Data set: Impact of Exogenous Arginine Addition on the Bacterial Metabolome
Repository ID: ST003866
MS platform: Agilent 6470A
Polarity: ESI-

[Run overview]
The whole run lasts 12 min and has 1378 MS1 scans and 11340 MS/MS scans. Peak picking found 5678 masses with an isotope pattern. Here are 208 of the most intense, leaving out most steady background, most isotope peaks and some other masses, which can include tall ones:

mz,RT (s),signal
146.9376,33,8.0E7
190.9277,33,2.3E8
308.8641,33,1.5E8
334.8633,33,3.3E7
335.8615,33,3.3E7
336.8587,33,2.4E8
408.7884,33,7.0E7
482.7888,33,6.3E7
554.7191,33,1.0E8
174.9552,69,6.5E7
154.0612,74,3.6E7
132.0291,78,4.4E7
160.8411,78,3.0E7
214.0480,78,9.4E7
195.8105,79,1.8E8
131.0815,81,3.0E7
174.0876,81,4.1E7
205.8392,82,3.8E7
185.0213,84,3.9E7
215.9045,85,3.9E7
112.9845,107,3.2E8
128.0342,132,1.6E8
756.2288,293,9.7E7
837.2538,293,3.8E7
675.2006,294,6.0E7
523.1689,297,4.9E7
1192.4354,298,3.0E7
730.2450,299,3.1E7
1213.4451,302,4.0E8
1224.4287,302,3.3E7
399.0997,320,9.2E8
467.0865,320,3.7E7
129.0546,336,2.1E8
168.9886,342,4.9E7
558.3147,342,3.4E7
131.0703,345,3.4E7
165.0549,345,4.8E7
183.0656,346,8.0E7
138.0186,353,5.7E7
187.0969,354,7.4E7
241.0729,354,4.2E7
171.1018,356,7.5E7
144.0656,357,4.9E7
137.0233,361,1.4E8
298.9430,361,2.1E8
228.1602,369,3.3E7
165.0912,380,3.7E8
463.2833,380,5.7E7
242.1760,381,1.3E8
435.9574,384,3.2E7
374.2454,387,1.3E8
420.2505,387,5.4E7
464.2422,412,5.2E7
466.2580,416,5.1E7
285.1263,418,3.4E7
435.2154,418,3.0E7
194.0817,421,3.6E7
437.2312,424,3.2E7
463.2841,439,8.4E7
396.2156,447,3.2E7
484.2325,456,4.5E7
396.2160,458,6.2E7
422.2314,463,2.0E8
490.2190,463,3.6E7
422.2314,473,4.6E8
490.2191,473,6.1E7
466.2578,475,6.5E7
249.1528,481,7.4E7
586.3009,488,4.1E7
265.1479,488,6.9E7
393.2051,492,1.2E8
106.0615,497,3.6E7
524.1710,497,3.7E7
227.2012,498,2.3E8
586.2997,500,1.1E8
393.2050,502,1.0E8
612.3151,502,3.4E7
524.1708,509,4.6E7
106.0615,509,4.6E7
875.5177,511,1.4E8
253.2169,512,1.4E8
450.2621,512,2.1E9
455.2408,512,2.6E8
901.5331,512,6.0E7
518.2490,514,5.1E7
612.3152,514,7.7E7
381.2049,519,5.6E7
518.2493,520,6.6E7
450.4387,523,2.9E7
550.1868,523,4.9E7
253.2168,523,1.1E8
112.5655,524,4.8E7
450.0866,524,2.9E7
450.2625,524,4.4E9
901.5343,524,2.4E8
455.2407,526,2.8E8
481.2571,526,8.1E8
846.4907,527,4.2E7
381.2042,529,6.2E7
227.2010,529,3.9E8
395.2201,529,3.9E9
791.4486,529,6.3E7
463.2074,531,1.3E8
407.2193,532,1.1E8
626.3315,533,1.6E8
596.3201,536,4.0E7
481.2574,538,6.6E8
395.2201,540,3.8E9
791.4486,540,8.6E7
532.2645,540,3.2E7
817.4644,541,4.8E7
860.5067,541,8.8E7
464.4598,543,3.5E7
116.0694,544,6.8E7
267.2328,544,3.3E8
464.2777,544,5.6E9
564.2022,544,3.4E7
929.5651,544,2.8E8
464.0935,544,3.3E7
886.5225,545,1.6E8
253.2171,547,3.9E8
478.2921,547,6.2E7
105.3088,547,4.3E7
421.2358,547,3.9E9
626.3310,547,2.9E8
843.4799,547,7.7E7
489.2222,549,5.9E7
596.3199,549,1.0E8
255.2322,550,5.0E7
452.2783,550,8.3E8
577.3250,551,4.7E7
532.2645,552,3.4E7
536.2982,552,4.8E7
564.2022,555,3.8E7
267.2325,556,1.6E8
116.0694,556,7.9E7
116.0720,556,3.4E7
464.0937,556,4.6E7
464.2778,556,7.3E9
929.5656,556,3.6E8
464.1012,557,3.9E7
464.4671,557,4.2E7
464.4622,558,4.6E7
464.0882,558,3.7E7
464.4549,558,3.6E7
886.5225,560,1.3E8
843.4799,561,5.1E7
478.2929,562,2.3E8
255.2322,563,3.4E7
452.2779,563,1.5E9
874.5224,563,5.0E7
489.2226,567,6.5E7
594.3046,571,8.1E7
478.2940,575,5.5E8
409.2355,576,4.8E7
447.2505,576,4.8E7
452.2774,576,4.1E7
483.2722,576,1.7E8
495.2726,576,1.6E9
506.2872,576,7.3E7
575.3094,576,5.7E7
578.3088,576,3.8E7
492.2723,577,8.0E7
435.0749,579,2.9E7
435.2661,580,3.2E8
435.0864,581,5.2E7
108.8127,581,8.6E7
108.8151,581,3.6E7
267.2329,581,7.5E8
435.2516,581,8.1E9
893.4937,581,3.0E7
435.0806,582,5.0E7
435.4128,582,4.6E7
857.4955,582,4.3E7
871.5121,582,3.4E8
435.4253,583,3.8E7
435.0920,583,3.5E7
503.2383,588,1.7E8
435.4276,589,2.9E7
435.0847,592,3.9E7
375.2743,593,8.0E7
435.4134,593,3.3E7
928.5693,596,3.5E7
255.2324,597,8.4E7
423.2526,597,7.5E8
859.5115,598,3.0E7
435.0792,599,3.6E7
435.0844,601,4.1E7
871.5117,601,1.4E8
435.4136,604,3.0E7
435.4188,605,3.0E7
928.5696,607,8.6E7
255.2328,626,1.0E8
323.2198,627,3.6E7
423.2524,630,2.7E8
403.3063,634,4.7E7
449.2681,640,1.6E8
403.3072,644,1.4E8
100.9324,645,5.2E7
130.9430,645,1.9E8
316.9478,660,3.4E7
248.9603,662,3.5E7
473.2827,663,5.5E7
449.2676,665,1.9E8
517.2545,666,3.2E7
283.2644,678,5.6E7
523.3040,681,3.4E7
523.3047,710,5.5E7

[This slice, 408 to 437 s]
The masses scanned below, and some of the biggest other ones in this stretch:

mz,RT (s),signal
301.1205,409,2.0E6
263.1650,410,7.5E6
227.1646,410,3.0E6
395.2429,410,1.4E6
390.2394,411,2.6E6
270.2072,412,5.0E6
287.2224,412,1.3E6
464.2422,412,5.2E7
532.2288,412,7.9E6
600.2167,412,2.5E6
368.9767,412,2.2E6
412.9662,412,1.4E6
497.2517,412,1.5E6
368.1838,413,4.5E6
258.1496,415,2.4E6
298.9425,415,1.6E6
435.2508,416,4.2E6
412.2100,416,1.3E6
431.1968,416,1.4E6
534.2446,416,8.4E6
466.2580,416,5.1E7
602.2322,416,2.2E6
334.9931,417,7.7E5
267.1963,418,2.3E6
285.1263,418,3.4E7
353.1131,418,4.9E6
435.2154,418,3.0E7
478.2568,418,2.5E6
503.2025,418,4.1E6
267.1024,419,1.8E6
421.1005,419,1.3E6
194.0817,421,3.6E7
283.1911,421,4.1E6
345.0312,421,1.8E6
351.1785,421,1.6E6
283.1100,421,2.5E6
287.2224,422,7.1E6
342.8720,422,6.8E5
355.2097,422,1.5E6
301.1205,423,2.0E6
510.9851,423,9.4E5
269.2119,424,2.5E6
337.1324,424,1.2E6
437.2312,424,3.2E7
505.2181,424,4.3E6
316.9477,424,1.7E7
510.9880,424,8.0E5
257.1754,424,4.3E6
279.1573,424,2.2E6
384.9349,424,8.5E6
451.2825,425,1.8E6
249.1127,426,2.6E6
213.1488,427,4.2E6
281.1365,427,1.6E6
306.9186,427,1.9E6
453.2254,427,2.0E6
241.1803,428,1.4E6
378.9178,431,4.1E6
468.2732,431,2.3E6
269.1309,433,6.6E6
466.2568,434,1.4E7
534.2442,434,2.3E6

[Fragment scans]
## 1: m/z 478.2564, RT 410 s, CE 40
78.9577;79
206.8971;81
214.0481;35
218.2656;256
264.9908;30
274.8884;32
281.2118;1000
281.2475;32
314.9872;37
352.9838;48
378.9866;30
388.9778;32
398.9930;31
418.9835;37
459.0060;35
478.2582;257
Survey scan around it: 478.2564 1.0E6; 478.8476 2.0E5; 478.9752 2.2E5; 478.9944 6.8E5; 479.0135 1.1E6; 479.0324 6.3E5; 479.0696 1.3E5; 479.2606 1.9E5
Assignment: Formula candidates: C22H41NO8P- 0.51. Top candidate: [M-H]- of C22H42NO8P. If C22H41NO8P-: peaks explained: 281.2118 C17H29O3-, 78.9577 O3P-. The spectrum may be mixed.

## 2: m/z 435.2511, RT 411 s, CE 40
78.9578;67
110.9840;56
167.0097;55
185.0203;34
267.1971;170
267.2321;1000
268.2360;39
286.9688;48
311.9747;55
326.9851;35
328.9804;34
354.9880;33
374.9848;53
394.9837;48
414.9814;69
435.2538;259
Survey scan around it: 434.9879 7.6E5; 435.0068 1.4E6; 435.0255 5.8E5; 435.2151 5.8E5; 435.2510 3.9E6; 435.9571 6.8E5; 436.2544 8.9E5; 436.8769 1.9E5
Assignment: Likely formula C21H41O7P ([M-H]-, ion C21H40O7P-). A better scan would help confirm this. The spectrum may be mixed.
Peak formulas, by exact mass:
m/z 435.2538 C21H40O7P- (precursor)
m/z 267.2321 C17H31O2-
m/z 167.0097 C4H8O5P-
m/z 110.9840 CH4O4P-
m/z 78.9578 O3P-
Structure candidates for C21H41O7P [M-H]-, most likely first:
10% CCCCCCCC=CCCCCCCCC(=O)OCC(O)COP(=O)(O)OC (in silico)
90% not listed

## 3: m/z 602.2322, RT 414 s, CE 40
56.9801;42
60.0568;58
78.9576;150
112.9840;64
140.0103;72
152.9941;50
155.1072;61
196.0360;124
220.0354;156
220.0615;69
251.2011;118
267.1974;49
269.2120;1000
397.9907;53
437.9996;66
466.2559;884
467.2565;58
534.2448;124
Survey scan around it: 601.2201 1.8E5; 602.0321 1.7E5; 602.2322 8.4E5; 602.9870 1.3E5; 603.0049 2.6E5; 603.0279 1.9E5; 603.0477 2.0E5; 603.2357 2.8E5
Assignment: Formula candidates: C34H37NO7P- 0.13.

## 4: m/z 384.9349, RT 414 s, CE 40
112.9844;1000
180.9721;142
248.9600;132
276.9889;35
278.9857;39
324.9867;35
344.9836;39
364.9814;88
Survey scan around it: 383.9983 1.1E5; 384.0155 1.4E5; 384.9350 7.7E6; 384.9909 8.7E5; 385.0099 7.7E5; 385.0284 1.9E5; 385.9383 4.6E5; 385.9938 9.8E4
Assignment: Likely salt cluster ion: C6O6F9Na2-.

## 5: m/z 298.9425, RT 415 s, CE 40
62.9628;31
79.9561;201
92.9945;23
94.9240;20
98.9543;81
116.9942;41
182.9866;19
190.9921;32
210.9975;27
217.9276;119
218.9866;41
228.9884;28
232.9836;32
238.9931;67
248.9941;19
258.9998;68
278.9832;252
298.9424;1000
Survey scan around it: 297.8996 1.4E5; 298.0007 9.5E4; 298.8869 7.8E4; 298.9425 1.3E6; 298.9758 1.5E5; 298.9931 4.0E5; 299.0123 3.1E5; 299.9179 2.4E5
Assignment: Reads as inorganic or metal-containing ion. A better scan would help confirm this.

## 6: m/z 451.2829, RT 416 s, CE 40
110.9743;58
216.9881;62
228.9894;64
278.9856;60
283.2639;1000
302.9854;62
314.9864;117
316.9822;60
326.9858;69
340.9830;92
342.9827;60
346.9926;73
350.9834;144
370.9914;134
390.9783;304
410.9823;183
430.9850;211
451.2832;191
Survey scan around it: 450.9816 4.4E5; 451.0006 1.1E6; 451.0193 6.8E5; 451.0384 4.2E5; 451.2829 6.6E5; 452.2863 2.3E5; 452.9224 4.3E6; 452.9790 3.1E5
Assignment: Likely formula C22H45O7P ([M-H]-, ion C22H44O7P-). The spectrum may be mixed.

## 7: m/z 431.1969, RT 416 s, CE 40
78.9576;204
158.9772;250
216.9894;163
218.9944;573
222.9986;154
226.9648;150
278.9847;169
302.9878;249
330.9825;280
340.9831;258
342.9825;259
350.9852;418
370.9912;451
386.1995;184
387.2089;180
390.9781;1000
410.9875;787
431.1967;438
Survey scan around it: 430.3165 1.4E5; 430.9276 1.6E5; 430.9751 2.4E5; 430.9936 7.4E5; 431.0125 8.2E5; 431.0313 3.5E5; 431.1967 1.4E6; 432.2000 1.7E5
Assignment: Ion formula C18H37ClO7P-; adduct and structure open. This ion alone may not settle the call. Much of the strong signal is not assigned to this ion. The spectrum may be mixed.

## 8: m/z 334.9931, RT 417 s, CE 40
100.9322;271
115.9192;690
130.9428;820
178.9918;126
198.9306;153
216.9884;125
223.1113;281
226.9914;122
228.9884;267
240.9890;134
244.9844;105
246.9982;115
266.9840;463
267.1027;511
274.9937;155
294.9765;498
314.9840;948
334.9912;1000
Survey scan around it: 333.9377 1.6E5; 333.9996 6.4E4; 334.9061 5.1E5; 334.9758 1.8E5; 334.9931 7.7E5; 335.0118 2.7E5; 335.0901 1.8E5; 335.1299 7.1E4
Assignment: Reads as inorganic or metal-containing ion. A better scan would help confirm this. The spectrum may be mixed.

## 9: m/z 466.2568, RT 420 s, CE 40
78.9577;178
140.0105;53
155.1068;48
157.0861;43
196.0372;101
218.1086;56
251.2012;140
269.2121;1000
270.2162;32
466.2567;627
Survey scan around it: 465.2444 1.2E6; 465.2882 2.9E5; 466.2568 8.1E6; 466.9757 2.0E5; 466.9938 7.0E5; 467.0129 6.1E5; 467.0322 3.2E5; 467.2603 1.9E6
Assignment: Ion formula C21H41NO8P-; adduct and structure open.
Peak formulas, by exact mass:
m/z 466.2567 C21H41NO8P- (precursor)
m/z 269.2121 C16H29O3-
m/z 251.2012 C16H27O2-
m/z 196.0372 C5H11NO5P-
m/z 157.0861 C8H13O3-
m/z 155.1068 C9H15O2-
m/z 140.0105 C2H7NO4P-
m/z 78.9577 O3P-

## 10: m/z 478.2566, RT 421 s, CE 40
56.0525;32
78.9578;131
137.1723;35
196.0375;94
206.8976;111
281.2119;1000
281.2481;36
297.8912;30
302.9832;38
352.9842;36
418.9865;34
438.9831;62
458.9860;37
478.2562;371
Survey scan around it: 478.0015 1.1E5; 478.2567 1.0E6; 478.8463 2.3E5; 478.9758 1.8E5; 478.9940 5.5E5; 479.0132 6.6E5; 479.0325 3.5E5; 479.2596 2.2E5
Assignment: Formula candidates: C22H41NO8P- 0.59. Top candidate: [M-H]- of C22H42NO8P. If C22H41NO8P-: fragment formulas: 281.2119 C17H29O3-, 196.0375 C5H11NO5P-, 78.9578 O3P-. The spectrum may be mixed.

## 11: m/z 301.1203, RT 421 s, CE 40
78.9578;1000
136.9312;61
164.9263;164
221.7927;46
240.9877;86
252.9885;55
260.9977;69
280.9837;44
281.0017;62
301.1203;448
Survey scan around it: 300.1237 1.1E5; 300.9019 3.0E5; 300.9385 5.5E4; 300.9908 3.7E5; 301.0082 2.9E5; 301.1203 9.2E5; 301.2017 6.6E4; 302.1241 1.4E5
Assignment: Likely formula C14H23O5P ([M-H]-, ion C14H22O5P-). The spectrum may be mixed.
Peak formulas, by exact mass:
m/z 301.1203 C14H22O5P- (precursor)
m/z 78.9578 O3P-

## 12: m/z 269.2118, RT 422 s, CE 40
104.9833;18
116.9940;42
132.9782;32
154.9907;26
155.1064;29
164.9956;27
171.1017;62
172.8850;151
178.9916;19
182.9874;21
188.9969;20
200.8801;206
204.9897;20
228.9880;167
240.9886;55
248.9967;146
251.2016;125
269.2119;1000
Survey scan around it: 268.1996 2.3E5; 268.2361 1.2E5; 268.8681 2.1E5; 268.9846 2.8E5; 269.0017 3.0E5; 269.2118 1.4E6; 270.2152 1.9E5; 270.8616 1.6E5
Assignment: Ion formula C16H29O3-; adduct and structure open.

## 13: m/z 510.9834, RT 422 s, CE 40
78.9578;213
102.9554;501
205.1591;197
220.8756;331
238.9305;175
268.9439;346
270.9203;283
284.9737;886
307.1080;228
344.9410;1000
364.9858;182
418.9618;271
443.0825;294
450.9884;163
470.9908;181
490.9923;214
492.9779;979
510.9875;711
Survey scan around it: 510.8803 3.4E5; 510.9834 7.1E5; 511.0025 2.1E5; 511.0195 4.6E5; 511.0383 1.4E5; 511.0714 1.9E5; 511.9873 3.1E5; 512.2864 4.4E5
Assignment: Reads as inorganic or metal-containing ion. The spectrum may be mixed.

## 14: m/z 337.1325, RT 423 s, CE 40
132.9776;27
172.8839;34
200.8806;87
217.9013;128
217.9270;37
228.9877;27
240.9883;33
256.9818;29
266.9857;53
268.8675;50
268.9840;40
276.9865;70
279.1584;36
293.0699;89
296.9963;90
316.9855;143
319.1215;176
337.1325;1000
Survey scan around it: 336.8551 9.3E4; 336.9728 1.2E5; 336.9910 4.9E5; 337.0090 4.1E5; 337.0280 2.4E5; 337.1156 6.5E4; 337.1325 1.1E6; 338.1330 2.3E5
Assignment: Mass differences fit H2O to 319.1215. The spectrum may be mixed.

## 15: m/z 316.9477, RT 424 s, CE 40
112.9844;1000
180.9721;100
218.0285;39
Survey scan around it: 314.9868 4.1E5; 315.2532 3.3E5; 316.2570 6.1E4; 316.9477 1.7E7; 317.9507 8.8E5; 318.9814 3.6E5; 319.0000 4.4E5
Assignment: Likely salt cluster ion: C5HO6F6Na2-.

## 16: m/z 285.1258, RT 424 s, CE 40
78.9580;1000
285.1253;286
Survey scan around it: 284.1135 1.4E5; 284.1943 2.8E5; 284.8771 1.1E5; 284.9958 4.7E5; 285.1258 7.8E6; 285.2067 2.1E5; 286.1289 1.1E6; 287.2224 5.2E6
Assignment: Likely formula C14H23O4P ([M-H]-, ion C14H22O4P-). Likely class: Organic phosphoric acids and derivatives.
Peak formulas, by exact mass:
m/z 285.1253 C14H22O4P- (precursor)
m/z 78.9580 O3P-
Structure candidates for C14H23O4P [M-H]-, most likely first:
9% (4-octylphenyl) dihydrogen phosphate, CCCCCCCCc1ccc(OP(=O)(O)O)cc1
7% (2,4-ditert-butylphenyl) dihydrogen phosphate, CC(C)(C)c1ccc(OP(=O)(O)O)c(C(C)(C)C)c1
84% not listed

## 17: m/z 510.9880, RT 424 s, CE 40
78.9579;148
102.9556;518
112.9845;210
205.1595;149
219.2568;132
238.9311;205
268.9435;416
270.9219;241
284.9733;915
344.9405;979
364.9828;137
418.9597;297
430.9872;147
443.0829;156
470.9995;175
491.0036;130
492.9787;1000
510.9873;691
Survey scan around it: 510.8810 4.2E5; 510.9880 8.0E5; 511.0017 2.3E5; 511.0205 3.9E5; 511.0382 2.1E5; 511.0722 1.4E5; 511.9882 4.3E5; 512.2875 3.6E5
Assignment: Reads as inorganic or metal-containing ion. The spectrum may be mixed.

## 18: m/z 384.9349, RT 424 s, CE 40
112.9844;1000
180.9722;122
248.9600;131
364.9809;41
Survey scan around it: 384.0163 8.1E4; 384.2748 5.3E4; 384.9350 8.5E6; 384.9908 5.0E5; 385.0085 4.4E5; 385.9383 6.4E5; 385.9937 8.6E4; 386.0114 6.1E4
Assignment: Likely salt cluster ion: C6O6F9Na2-.

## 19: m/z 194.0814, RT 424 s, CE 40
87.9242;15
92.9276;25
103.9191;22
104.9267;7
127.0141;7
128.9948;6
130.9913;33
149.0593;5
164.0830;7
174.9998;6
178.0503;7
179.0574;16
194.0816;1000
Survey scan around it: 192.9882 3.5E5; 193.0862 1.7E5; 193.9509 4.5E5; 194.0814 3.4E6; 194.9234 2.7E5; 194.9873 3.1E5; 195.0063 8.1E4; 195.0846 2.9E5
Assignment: Likely formula C10H13NO3 ([M-H]-, ion C10H12NO3-).

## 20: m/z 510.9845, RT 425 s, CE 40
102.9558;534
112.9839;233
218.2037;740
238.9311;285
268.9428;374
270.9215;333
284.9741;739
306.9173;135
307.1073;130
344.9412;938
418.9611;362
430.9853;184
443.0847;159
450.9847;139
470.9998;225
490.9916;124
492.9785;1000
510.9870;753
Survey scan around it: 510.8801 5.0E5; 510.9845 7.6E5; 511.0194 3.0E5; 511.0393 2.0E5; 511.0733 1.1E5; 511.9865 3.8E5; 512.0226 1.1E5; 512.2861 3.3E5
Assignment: Reads as inorganic or metal-containing ion. The spectrum may be mixed.

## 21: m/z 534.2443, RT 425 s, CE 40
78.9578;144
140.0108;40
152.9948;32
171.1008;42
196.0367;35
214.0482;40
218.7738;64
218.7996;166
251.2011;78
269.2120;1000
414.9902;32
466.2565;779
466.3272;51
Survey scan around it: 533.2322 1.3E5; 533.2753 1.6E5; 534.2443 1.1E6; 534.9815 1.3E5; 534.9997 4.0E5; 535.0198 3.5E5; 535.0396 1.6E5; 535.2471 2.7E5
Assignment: Probably PE 16:0, C21H42NO8P, as [M-H+HCOONa]-. This ion alone may not settle the call.
Peak formulas, by exact mass:
m/z 466.2565 C21H41NO8P-
m/z 269.2120 C16H29O3-
m/z 251.2011 C16H27O2-
m/z 171.1008 C9H15O3-
m/z 78.9578 O3P-

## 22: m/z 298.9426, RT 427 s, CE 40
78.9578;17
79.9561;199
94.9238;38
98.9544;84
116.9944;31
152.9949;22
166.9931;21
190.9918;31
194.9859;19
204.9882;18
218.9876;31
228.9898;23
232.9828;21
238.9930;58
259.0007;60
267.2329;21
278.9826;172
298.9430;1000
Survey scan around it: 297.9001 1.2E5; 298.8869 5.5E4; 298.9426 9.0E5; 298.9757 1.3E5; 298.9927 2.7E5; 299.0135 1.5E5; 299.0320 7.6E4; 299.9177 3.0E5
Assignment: Reads as inorganic or metal-containing ion. A better scan would help confirm this.

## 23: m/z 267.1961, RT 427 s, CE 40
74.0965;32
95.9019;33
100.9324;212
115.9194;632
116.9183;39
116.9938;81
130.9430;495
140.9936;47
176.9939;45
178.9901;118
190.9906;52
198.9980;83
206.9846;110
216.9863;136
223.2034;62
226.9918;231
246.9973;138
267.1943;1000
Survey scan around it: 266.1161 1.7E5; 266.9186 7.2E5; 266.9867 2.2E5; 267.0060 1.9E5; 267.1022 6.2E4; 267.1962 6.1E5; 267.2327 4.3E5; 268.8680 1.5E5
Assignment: Best ion formula, uncertain: C16H27O3-. This ion alone may not settle the call. The spectrum may be mixed.

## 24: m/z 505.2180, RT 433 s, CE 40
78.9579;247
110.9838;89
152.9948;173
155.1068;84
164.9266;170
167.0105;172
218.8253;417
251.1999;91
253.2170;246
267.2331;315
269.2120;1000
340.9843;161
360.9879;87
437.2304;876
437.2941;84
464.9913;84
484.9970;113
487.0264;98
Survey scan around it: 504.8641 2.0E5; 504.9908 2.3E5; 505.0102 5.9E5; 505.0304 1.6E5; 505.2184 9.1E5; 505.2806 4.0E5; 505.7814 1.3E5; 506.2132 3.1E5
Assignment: Best ion formula, uncertain: C21H39NaO10P-. This ion alone may not settle the call. The spectrum may be mixed.
Peak formulas, by exact mass:
m/z 437.2304 C20H38O8P-
m/z 269.2120 C16H29O3-
m/z 267.2331 C17H31O2-
m/z 253.2170 C16H29O2-
m/z 251.1999 C16H27O2-
m/z 155.1068 C9H15O2-
m/z 78.9579 O3P-

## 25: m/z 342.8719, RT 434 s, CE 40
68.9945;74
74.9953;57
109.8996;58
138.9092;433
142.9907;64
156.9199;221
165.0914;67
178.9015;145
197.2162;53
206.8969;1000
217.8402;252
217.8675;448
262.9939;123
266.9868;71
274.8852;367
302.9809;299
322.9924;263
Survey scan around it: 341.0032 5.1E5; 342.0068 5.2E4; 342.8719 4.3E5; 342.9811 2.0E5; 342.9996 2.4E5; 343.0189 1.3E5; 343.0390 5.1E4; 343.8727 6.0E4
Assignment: Reads as inorganic or metal-containing ion. The spectrum may be mixed.

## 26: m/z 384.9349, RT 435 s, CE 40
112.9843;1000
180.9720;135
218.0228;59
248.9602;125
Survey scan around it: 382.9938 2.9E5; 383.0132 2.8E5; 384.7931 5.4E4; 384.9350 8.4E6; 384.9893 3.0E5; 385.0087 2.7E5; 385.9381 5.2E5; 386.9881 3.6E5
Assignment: Likely salt cluster ion: C6O6F9Na2-.

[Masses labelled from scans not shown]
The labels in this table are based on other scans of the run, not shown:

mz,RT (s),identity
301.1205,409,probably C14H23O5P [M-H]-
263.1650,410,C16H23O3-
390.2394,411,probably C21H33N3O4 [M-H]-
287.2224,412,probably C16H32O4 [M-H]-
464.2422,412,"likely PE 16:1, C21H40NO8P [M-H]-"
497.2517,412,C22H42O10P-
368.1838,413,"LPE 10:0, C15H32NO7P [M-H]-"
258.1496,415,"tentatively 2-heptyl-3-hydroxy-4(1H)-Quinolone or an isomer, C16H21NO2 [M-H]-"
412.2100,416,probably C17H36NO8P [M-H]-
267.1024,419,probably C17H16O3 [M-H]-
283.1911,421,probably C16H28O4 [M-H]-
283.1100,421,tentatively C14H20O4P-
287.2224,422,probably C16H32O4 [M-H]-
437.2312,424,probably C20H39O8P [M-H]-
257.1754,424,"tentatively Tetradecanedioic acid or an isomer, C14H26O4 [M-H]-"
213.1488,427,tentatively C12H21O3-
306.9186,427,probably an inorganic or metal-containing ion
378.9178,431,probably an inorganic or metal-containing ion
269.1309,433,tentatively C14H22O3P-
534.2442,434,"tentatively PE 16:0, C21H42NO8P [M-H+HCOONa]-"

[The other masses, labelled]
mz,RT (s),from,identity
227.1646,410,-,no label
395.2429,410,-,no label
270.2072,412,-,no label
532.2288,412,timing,probably [M-H+HCOONa]- of the molecule that gives 464.2422 (likely PE 16:1)
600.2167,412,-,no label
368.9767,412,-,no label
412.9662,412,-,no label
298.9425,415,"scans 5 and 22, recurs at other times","probably an inorganic or metal-containing ion (perhaps background, or a peak's tail)"
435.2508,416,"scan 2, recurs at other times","probably C21H41O7P [M-H]- (the spectrum may be mixed) (perhaps background, or a peak's tail)"
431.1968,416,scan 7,probably C18H37ClO7P- (the spectrum may be mixed)
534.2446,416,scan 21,"likely PE 16:0, C21H42NO8P [M-H+HCOONa]-"
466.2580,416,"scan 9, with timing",probably [M-H]- of the molecule that gives 534.2446 (likely PE 16:0)
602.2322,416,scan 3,no label
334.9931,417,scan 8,probably an inorganic or metal-containing ion
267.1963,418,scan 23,tentatively C16H27O3- (the spectrum may be mixed)
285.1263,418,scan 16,probably C14H23O4P [M-H]-
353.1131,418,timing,probably [M-H+HCOONa]- of the molecule that gives 285.1263 (C14H23O4P)
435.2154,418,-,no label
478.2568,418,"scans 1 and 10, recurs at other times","no label (perhaps background, or a peak's tail)"
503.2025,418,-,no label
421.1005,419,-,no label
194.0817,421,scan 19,probably C10H13NO3 [M-H]-
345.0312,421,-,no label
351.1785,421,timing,probably [M-H+HCOONa]- of the molecule that gives 283.1911 (C16H28O4)
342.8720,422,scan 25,probably an inorganic or metal-containing ion
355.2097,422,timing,probably [M-H+HCOONa]- of the molecule that gives 287.2224 (C16H32O4)
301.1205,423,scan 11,probably C14H23O5P [M-H]- (the spectrum may be mixed)
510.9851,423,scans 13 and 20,probably an inorganic or metal-containing ion
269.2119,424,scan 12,probably C16H29O3-
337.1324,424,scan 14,no label
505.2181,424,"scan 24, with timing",probably [M-H+HCOONa]- of the molecule that gives 437.2312 (C20H39O8P)
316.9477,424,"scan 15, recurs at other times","probably a salt cluster ion (perhaps background, or a peak's tail)"
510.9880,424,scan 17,probably an inorganic or metal-containing ion
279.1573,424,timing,probably [M+Na-2H]- of the molecule that gives 257.1754 (tentatively Tetradecanedioic acid or an isomer)
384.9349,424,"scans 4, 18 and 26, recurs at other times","probably a salt cluster ion (perhaps background, or a peak's tail)"
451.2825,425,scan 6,probably C22H45O7P [M-H]- (the spectrum may be mixed)
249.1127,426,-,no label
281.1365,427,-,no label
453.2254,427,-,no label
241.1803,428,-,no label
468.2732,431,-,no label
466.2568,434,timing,probably [M-H]- of the molecule that gives 534.2442 (tentatively PE 16:0)

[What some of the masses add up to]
- At 412 s, 2 masses probably come from one molecule, likely PE 16:1 (C21H40NO8P): 464.2422 [M-H]- and 532.2288 [M-H+HCOONa]-.
- At 416 s, 2 masses probably come from one molecule, likely PE 16:0 (C21H42NO8P): 534.2446 [M-H+HCOONa]- and 466.2580 [M-H]-.
- At 418 s, 2 masses probably come from one molecule, C14H23O4P: 285.1263 [M-H]- and 353.1131 [M-H+HCOONa]-.
- At 421 s, 2 masses probably come from one molecule, C16H28O4: 283.1911 [M-H]- and 351.1785 [M-H+HCOONa]-.
- At 422 s, 2 masses probably come from one molecule, C16H32O4: 287.2224 [M-H]- and 355.2097 [M-H+HCOONa]-.
- At 424 s, 2 masses probably come from one molecule, C20H39O8P: 437.2312 [M-H]- and 505.2181 [M-H+HCOONa]-.
- At 424 s, 2 masses probably come from one molecule, tentatively Tetradecanedioic acid or an isomer (C14H26O4): 257.1754 [M-H]- and 279.1573 [M+Na-2H]-.
- At 434 s, 2 masses probably come from one molecule, tentatively PE 16:0 (C21H42NO8P): 534.2442 [M-H+HCOONa]- and 466.2568 [M-H]-.